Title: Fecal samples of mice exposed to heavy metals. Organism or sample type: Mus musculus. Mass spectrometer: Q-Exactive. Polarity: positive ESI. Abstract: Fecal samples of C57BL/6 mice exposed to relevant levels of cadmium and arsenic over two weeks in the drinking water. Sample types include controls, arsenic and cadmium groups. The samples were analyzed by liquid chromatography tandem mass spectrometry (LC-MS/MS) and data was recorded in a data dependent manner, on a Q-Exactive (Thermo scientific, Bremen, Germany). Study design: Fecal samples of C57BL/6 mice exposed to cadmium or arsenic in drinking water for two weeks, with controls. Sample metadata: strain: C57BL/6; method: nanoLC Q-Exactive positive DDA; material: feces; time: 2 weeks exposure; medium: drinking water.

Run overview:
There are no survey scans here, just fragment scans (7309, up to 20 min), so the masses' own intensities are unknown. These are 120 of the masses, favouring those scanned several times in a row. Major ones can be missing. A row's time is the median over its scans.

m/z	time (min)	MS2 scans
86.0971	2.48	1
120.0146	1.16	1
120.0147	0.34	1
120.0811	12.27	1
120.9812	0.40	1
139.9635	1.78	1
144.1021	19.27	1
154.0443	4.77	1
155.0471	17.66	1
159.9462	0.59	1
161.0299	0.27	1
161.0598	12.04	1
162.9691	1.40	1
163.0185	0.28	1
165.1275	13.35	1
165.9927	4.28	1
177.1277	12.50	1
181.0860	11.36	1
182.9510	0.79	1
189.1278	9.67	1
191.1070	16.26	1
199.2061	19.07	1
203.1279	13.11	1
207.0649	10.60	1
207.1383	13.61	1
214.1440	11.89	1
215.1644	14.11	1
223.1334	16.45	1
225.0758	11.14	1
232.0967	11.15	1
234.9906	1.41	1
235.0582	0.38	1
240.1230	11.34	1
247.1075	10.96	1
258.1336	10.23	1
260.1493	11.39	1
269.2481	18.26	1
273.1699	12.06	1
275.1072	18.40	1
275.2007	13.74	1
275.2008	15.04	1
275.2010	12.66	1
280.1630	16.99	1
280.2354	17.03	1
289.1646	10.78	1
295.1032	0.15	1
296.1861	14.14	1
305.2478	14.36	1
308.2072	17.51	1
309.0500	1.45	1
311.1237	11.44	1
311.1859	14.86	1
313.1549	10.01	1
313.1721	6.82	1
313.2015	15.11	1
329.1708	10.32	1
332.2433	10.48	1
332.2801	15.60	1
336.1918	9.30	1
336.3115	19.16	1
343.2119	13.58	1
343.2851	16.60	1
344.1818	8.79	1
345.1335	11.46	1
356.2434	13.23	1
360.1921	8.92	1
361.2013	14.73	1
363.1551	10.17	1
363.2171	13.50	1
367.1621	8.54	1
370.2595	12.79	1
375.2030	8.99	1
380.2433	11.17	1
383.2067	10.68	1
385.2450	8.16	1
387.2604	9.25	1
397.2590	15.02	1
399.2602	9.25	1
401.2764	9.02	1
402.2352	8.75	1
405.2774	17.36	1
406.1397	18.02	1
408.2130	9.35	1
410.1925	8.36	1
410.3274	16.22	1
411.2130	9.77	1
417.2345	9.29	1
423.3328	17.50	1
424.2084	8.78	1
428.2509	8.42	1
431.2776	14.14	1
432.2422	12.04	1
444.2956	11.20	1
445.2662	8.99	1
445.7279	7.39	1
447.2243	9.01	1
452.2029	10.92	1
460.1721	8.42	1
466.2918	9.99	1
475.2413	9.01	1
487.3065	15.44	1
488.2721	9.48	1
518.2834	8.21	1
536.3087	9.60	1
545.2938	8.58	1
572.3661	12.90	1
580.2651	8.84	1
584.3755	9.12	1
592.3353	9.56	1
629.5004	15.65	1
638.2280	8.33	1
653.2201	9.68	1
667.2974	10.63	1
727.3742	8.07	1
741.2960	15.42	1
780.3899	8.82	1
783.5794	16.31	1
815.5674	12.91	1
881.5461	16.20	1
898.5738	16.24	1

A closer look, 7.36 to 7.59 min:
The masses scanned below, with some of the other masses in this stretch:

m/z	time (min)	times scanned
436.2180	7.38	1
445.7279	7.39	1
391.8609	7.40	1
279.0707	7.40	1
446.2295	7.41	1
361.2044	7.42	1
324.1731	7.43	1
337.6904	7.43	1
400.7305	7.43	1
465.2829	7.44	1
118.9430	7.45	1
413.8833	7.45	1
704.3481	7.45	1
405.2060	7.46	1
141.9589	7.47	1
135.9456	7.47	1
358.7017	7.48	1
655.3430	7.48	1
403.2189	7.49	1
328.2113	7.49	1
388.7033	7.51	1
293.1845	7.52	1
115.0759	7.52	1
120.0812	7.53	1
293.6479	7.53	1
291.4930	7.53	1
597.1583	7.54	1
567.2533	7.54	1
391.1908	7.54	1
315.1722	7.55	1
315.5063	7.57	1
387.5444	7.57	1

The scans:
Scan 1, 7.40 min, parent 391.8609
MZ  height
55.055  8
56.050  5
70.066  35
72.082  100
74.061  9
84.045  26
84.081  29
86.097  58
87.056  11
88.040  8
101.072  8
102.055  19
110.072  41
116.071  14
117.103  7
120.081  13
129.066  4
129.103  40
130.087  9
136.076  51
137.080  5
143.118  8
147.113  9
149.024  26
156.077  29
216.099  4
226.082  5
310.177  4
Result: Low-mass fragments fit 156.077 C6H10N3O2+, 147.113 C6H15N2O2+, 120.081 C8H10N+, 117.103 C5H13N2O+, 116.071 C5H10NO2+, 110.072 C5H8N3+, 102.055 C4H8NO2+, 101.072 C4H9N2O+, 88.040 C3H6NO2+, 87.056 C3H7N2O+, 86.097 C5H12N+, 84.081 C5H10N+, 84.045 C4H6NO+, 74.061 C3H8NO+, 72.082 C4H10N+, 70.066 C4H8N+, 55.055 C4H7+. Commonly read as 110.072 (histidine immonium), 86.097 (leucine or isoleucine immonium), 84.081 (lysine or pipecolate immonium), though other structures fit.

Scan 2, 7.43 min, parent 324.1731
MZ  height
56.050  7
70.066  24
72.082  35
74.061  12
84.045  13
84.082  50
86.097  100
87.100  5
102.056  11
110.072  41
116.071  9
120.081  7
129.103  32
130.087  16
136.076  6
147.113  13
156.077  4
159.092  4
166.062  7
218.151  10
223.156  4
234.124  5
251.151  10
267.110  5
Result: Low-mass fragments fit 147.113 C6H15N2O2+, 120.081 C8H10N+, 116.071 C5H10NO2+, 110.072 C5H8N3+, 102.056 C4H8NO2+, 86.097 C5H12N+, 84.082 C5H10N+, 84.045 C4H6NO+, 74.061 C3H8NO+, 72.082 C4H10N+, 70.066 C4H8N+, 56.050 C3H6N+. Commonly read as 110.072 (histidine immonium), 86.097 (leucine or isoleucine immonium), 84.082 (lysine or pipecolate immonium), though other structures fit.

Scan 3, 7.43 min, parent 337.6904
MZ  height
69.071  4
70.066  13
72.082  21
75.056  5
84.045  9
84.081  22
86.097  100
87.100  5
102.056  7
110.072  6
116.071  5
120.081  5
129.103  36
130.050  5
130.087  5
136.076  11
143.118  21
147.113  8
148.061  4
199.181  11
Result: Low-mass fragments fit 120.081 C8H10N+, 116.071 C5H10NO2+, 110.072 C5H8N3+, 102.056 C4H8NO2+, 86.097 C5H12N+, 84.081 C5H10N+, 84.045 C4H6NO+, 72.082 C4H10N+, 70.066 C4H8N+. Commonly read as 84.081 (lysine or pipecolate immonium), though other structures fit.

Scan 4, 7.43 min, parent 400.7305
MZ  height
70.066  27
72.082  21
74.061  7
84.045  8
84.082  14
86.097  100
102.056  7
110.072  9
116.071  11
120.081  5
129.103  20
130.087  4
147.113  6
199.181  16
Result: Low-mass fragments fit 147.113 C6H15N2O2+, 116.071 C5H10NO2+, 110.072 C5H8N3+, 102.056 C4H8NO2+, 86.097 C5H12N+, 84.082 C5H10N+, 84.045 C4H6NO+, 74.061 C3H8NO+, 72.082 C4H10N+, 70.066 C4H8N+. Commonly read as 86.097 (leucine or isoleucine immonium), 70.066 (proline immonium), though other structures fit.

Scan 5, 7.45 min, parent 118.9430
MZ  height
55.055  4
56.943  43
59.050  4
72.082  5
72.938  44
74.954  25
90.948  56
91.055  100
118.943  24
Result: Reads as iron adduct ion (FeCH3O3+).

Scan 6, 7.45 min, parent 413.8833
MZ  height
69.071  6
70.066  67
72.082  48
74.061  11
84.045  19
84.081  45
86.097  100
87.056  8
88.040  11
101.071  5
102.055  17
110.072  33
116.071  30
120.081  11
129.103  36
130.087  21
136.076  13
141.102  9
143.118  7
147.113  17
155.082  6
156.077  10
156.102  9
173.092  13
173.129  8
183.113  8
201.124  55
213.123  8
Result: Low-mass fragments fit 173.092 C7H13N2O3+, 156.077 C6H10N3O2+, 147.113 C6H15N2O2+, 120.081 C8H10N+, 116.071 C5H10NO2+, 110.072 C5H8N3+, 102.055 C4H8NO2+, 101.071 C4H9N2O+, 88.040 C3H6NO2+, 87.056 C3H7N2O+, 86.097 C5H12N+, 84.081 C5H10N+, 84.045 C4H6NO+, 74.061 C3H8NO+, 72.082 C4H10N+, 70.066 C4H8N+, 69.071 C5H9+. Commonly read as 110.072 (histidine immonium), 86.097 (leucine or isoleucine immonium), 84.081 (lysine or pipecolate immonium), though other structures fit.

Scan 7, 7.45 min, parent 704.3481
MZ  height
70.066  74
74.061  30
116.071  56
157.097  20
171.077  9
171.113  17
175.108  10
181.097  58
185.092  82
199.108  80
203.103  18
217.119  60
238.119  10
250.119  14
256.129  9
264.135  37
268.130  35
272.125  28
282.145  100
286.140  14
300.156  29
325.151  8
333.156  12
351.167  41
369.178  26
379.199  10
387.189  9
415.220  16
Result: Tentative composition C29H50N7O13+.
Assigned peaks:
300.156 = C13H22N3O5+
286.140 = C12H20N3O5+
282.145 = C13H20N3O4+
272.125 = C11H18N3O5+
268.130 = C12H18N3O4+
264.135 = C13H18N3O3+
256.129 = C11H18N3O4+
250.119 = C12H16N3O3+
238.119 = C11H16N3O3+
217.119 = C9H17N2O4+
203.103 = C8H15N2O4+
199.108 = C9H15N2O3+
185.092 = C8H13N2O3+
181.097 = C9H13N2O2+
175.108 = C7H15N2O3+
171.113 = C8H15N2O2+
171.077 = C7H11N2O3+
157.097 = C7H13N2O2+
116.071 = C5H10NO2+
74.061 = C3H8NO+
70.066 = C4H8N+

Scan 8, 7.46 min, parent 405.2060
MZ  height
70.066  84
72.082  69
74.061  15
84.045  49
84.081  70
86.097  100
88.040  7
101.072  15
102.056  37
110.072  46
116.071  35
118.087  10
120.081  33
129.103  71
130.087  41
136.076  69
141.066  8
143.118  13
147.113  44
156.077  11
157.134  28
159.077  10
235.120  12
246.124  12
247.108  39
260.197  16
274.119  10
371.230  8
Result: Low-mass fragments fit 159.077 C6H11N2O3+, 156.077 C6H10N3O2+, 147.113 C6H15N2O2+, 141.066 C6H9N2O2+, 120.081 C8H10N+, 118.087 C5H12NO2+, 116.071 C5H10NO2+, 110.072 C5H8N3+, 102.056 C4H8NO2+, 101.072 C4H9N2O+, 88.040 C3H6NO2+, 86.097 C5H12N+, 84.081 C5H10N+, 84.045 C4H6NO+, 74.061 C3H8NO+, 72.082 C4H10N+, 70.066 C4H8N+. Commonly read as 120.081 (phenylalanine immonium), 110.072 (histidine immonium), 86.097 (leucine or isoleucine immonium), though other structures fit.

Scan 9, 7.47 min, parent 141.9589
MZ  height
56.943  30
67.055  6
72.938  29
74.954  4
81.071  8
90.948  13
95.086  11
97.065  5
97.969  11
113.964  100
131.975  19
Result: Reads as iron adduct ion (FeC3H4NO2+).

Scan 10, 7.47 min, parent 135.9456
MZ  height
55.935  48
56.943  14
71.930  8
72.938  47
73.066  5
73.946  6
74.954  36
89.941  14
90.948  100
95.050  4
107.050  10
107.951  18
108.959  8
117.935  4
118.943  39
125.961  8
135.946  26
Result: Reads as inorganic or metal-containing ion.

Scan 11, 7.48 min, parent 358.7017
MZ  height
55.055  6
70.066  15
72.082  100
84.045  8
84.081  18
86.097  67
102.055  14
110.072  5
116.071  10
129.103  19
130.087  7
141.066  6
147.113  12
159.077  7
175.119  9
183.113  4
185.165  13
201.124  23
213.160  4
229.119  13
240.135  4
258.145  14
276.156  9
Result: Low-mass fragments fit 147.113 C6H15N2O2+, 141.066 C6H9N2O2+, 116.071 C5H10NO2+, 102.055 C4H8NO2+, 86.097 C5H12N+, 84.081 C5H10N+, 84.045 C4H6NO+, 72.082 C4H10N+, 70.066 C4H8N+, 55.055 C4H7+. Commonly read as 86.097 (leucine or isoleucine immonium), 84.081 (lysine or pipecolate immonium), though other structures fit.

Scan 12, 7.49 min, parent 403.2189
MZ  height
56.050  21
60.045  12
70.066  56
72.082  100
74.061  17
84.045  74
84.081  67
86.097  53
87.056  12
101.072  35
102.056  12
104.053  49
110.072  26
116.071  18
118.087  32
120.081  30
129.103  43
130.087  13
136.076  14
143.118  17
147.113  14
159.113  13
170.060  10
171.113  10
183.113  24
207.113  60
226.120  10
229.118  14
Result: Ranked ion formulas (unconfirmed): C17H31N4O7+ 0.23. Low-mass fragments fit 147.113 C6H15N2O2+, 120.081 C8H10N+, 118.087 C5H12NO2+, 116.071 C5H10NO2+, 110.072 C5H8N3+, 102.056 C4H8NO2+, 101.072 C4H9N2O+, 87.056 C3H7N2O+, 86.097 C5H12N+, 84.081 C5H10N+, 84.045 C4H6NO+, 74.061 C3H8NO+, 72.082 C4H10N+, 70.066 C4H8N+, 60.045 C2H6NO+, 56.050 C3H6N+. Commonly read as 120.081 (phenylalanine immonium), 110.072 (histidine immonium), 86.097 (leucine or isoleucine immonium), though other structures fit.

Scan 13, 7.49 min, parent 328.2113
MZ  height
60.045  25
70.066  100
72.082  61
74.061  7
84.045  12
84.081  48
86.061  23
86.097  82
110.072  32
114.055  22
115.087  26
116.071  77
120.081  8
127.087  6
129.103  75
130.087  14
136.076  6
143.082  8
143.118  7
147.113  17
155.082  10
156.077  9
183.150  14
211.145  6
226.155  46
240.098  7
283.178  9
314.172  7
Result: Tentative composition C17H30NO5+. The call may need more than this one scan.

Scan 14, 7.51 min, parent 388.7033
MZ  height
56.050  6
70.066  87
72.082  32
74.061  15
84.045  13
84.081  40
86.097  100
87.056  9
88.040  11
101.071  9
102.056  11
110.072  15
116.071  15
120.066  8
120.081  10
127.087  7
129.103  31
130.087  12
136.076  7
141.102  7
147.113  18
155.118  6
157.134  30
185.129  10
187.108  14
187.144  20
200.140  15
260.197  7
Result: Low-mass fragments fit 147.113 C6H15N2O2+, 120.081 C8H10N+, 120.066 C4H10NO3+, 116.071 C5H10NO2+, 110.072 C5H8N3+, 102.056 C4H8NO2+, 101.071 C4H9N2O+, 88.040 C3H6NO2+, 87.056 C3H7N2O+, 86.097 C5H12N+, 84.081 C5H10N+, 84.045 C4H6NO+, 74.061 C3H8NO+, 72.082 C4H10N+, 70.066 C4H8N+, 56.050 C3H6N+. Commonly read as 86.097 (leucine or isoleucine immonium), 84.081 (lysine or pipecolate immonium), 70.066 (proline immonium), though other structures fit.

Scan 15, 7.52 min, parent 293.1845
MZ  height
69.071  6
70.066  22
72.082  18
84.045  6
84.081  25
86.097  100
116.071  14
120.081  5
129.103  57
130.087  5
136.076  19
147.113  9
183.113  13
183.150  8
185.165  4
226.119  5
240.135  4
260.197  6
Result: Low-mass fragments fit 147.113 C6H15N2O2+, 120.081 C8H10N+, 116.071 C5H10NO2+, 86.097 C5H12N+, 84.081 C5H10N+, 84.045 C4H6NO+, 72.082 C4H10N+, 70.066 C4H8N+, 69.071 C5H9+. Commonly read as 86.097 (leucine or isoleucine immonium), 84.081 (lysine or pipecolate immonium), 70.066 (proline immonium), though other structures fit.

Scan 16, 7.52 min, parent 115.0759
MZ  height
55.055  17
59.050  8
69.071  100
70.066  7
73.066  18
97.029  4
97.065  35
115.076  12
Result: Likely formula C6H10O2 ([M+H]+, ion C6H11O2+).
Assigned peaks:
115.076 = C6H11O2+ (precursor)
97.065 = C6H9O+ (loss of H2O)
73.066 = C4H9O+ (loss of C2H2O)
69.071 = C5H9+ (loss of CH2O2)
59.050 = C3H7O+ (loss of C3H4O)
55.055 = C4H7+ (loss of C2H4O2)

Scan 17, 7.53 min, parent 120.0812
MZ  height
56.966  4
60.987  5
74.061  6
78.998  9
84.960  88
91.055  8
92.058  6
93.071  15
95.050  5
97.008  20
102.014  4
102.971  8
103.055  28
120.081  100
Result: Composition C8H10N+; not identified further.

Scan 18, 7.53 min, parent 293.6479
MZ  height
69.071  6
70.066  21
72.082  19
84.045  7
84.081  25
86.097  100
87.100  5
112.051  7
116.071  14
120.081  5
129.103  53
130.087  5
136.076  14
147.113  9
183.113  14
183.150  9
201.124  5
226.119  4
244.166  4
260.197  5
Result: Low-mass fragments fit 86.097 C5H12N+, 84.081 C5H10N+, 84.045 C4H6NO+, 72.082 C4H10N+, 70.066 C4H8N+, 69.071 C5H9+. Commonly read as 86.097 (leucine or isoleucine immonium), 84.081 (lysine or pipecolate immonium), 70.066 (proline immonium), though other structures fit.

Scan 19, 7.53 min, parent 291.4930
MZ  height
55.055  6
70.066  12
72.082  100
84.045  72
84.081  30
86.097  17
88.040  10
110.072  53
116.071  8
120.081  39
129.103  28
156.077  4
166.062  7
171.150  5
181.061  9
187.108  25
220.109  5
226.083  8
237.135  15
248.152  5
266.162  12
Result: Low-mass fragments fit 88.040 C3H6NO2+, 86.097 C5H12N+, 84.081 C5H10N+, 84.045 C4H6NO+, 72.082 C4H10N+, 70.066 C4H8N+, 55.055 C4H7+. Commonly read as 86.097 (leucine or isoleucine immonium), 84.081 (lysine or pipecolate immonium), 84.045 (glutamate or glutamine fragment), though other structures fit.

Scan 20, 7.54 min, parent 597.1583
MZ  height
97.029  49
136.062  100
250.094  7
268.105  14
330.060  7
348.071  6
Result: [M+H]+ of C20H25N10O10P; a weak lead is Nc1ncnc2c1ncn2C1OC(COP(=O)(O)OC2C(CO)OC(n3cnc4c(N)ncnc43)C2O)C(O)C1O or something close to it.
Structure candidates for C20H25N10O10P [M+H]+, most likely first:
Nc1ncnc2c1ncn2C1OC(COP(=O)(O)OC2C(CO)OC(n3cnc4c(N)ncnc43)C2O)C(O)C1O, p=32%
Nc1ncnc2c1ncn2C1OC(COP(=O)(O)OC2C(O)C(CO)OC2n2cnc3c(N)ncnc32)C(O)C1O, p=10%
Nc1ncnc2c1ncn2C1OC(COP(=O)(O)OCC2OC(n3cnc4c(N)ncnc43)C(O)C2O)C(O)C1O, p=4%
COC1OC(n2cnc3c(N)ncnc32)C(O)C1OP(=O)(O)OCC1OC(n2cnc3c(N)ncnc32)C(O)C1O, p=4%
not listed, p=50%
Assigned peaks:
97.029 = C5H5O2+

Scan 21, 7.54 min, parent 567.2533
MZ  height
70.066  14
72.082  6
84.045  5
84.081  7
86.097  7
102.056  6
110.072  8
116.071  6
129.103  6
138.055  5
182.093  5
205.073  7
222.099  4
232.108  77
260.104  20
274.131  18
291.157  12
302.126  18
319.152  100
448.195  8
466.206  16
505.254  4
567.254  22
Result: Low-mass fragments fit 116.071 C5H10NO2+, 110.072 C5H8N3+, 102.056 C4H8NO2+, 86.097 C5H12N+, 84.081 C5H10N+, 72.082 C4H10N+, 70.066 C4H8N+.

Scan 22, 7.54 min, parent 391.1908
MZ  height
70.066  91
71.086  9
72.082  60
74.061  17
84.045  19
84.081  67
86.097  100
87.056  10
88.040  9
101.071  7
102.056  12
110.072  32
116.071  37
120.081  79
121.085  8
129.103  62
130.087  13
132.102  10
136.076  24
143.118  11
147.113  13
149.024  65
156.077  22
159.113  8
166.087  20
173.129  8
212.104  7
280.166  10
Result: Low-mass fragments fit 156.077 C6H10N3O2+, 147.113 C6H15N2O2+, 120.081 C8H10N+, 116.071 C5H10NO2+, 110.072 C5H8N3+, 102.056 C4H8NO2+, 101.071 C4H9N2O+, 88.040 C3H6NO2+, 87.056 C3H7N2O+, 86.097 C5H12N+, 84.081 C5H10N+, 84.045 C4H6NO+, 74.061 C3H8NO+, 72.082 C4H10N+, 71.086 C5H11+, 70.066 C4H8N+. Commonly read as 120.081 (phenylalanine immonium), 110.072 (histidine immonium), 86.097 (leucine or isoleucine immonium), though other structures fit.

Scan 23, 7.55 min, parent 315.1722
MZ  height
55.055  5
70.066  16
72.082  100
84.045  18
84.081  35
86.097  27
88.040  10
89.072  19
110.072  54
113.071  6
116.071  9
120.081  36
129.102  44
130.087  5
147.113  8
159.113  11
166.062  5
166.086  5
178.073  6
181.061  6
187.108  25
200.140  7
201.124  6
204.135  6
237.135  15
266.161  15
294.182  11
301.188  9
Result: Low-mass fragments fit 147.113 C6H15N2O2+, 120.081 C8H10N+, 116.071 C5H10NO2+, 113.071 C5H9N2O+, 110.072 C5H8N3+, 89.072 C3H9N2O+, 88.040 C3H6NO2+, 86.097 C5H12N+, 84.081 C5H10N+, 84.045 C4H6NO+, 72.082 C4H10N+, 70.066 C4H8N+, 55.055 C4H7+. Commonly read as 120.081 (phenylalanine immonium), 110.072 (histidine immonium), 86.097 (leucine or isoleucine immonium), though other structures fit.

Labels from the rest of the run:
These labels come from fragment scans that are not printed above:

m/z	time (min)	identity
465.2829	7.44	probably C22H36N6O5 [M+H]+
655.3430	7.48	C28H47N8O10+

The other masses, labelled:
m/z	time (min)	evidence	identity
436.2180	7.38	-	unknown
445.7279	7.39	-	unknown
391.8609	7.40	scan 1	unknown
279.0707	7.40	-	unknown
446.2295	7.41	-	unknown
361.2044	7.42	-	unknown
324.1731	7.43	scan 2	unknown
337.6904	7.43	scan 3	unknown
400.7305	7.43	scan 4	unknown
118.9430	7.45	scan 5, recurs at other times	probably an iron adduct ion (perhaps background, or a peak's tail)
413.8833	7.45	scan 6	unknown
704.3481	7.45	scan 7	tentatively C29H50N7O13+
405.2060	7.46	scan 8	unknown
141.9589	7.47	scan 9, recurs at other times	probably an iron adduct ion (perhaps background, or a peak's tail)
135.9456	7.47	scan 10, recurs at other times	probably an inorganic or metal-containing ion (perhaps background, or a peak's tail)
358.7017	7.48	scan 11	unknown
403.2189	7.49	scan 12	unknown
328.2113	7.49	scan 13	tentatively C17H30NO5+
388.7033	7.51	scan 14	unknown
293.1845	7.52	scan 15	unknown
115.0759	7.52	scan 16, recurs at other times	probably C6H10O2 [M+H]+ (perhaps background, or a peak's tail)
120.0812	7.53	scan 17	probably C8H10N+
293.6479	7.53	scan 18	unknown
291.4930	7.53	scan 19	unknown
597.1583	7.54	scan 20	tentatively Nc1ncnc2c1ncn2C1OC(COP(=O)(O)OC2C(CO)OC(n3cnc4c(N)ncnc43)C2O)C(O)C1O or an isomer, C20H25N10O10P [M+H]+
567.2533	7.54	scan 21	unknown
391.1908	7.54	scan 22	unknown
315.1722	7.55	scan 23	unknown
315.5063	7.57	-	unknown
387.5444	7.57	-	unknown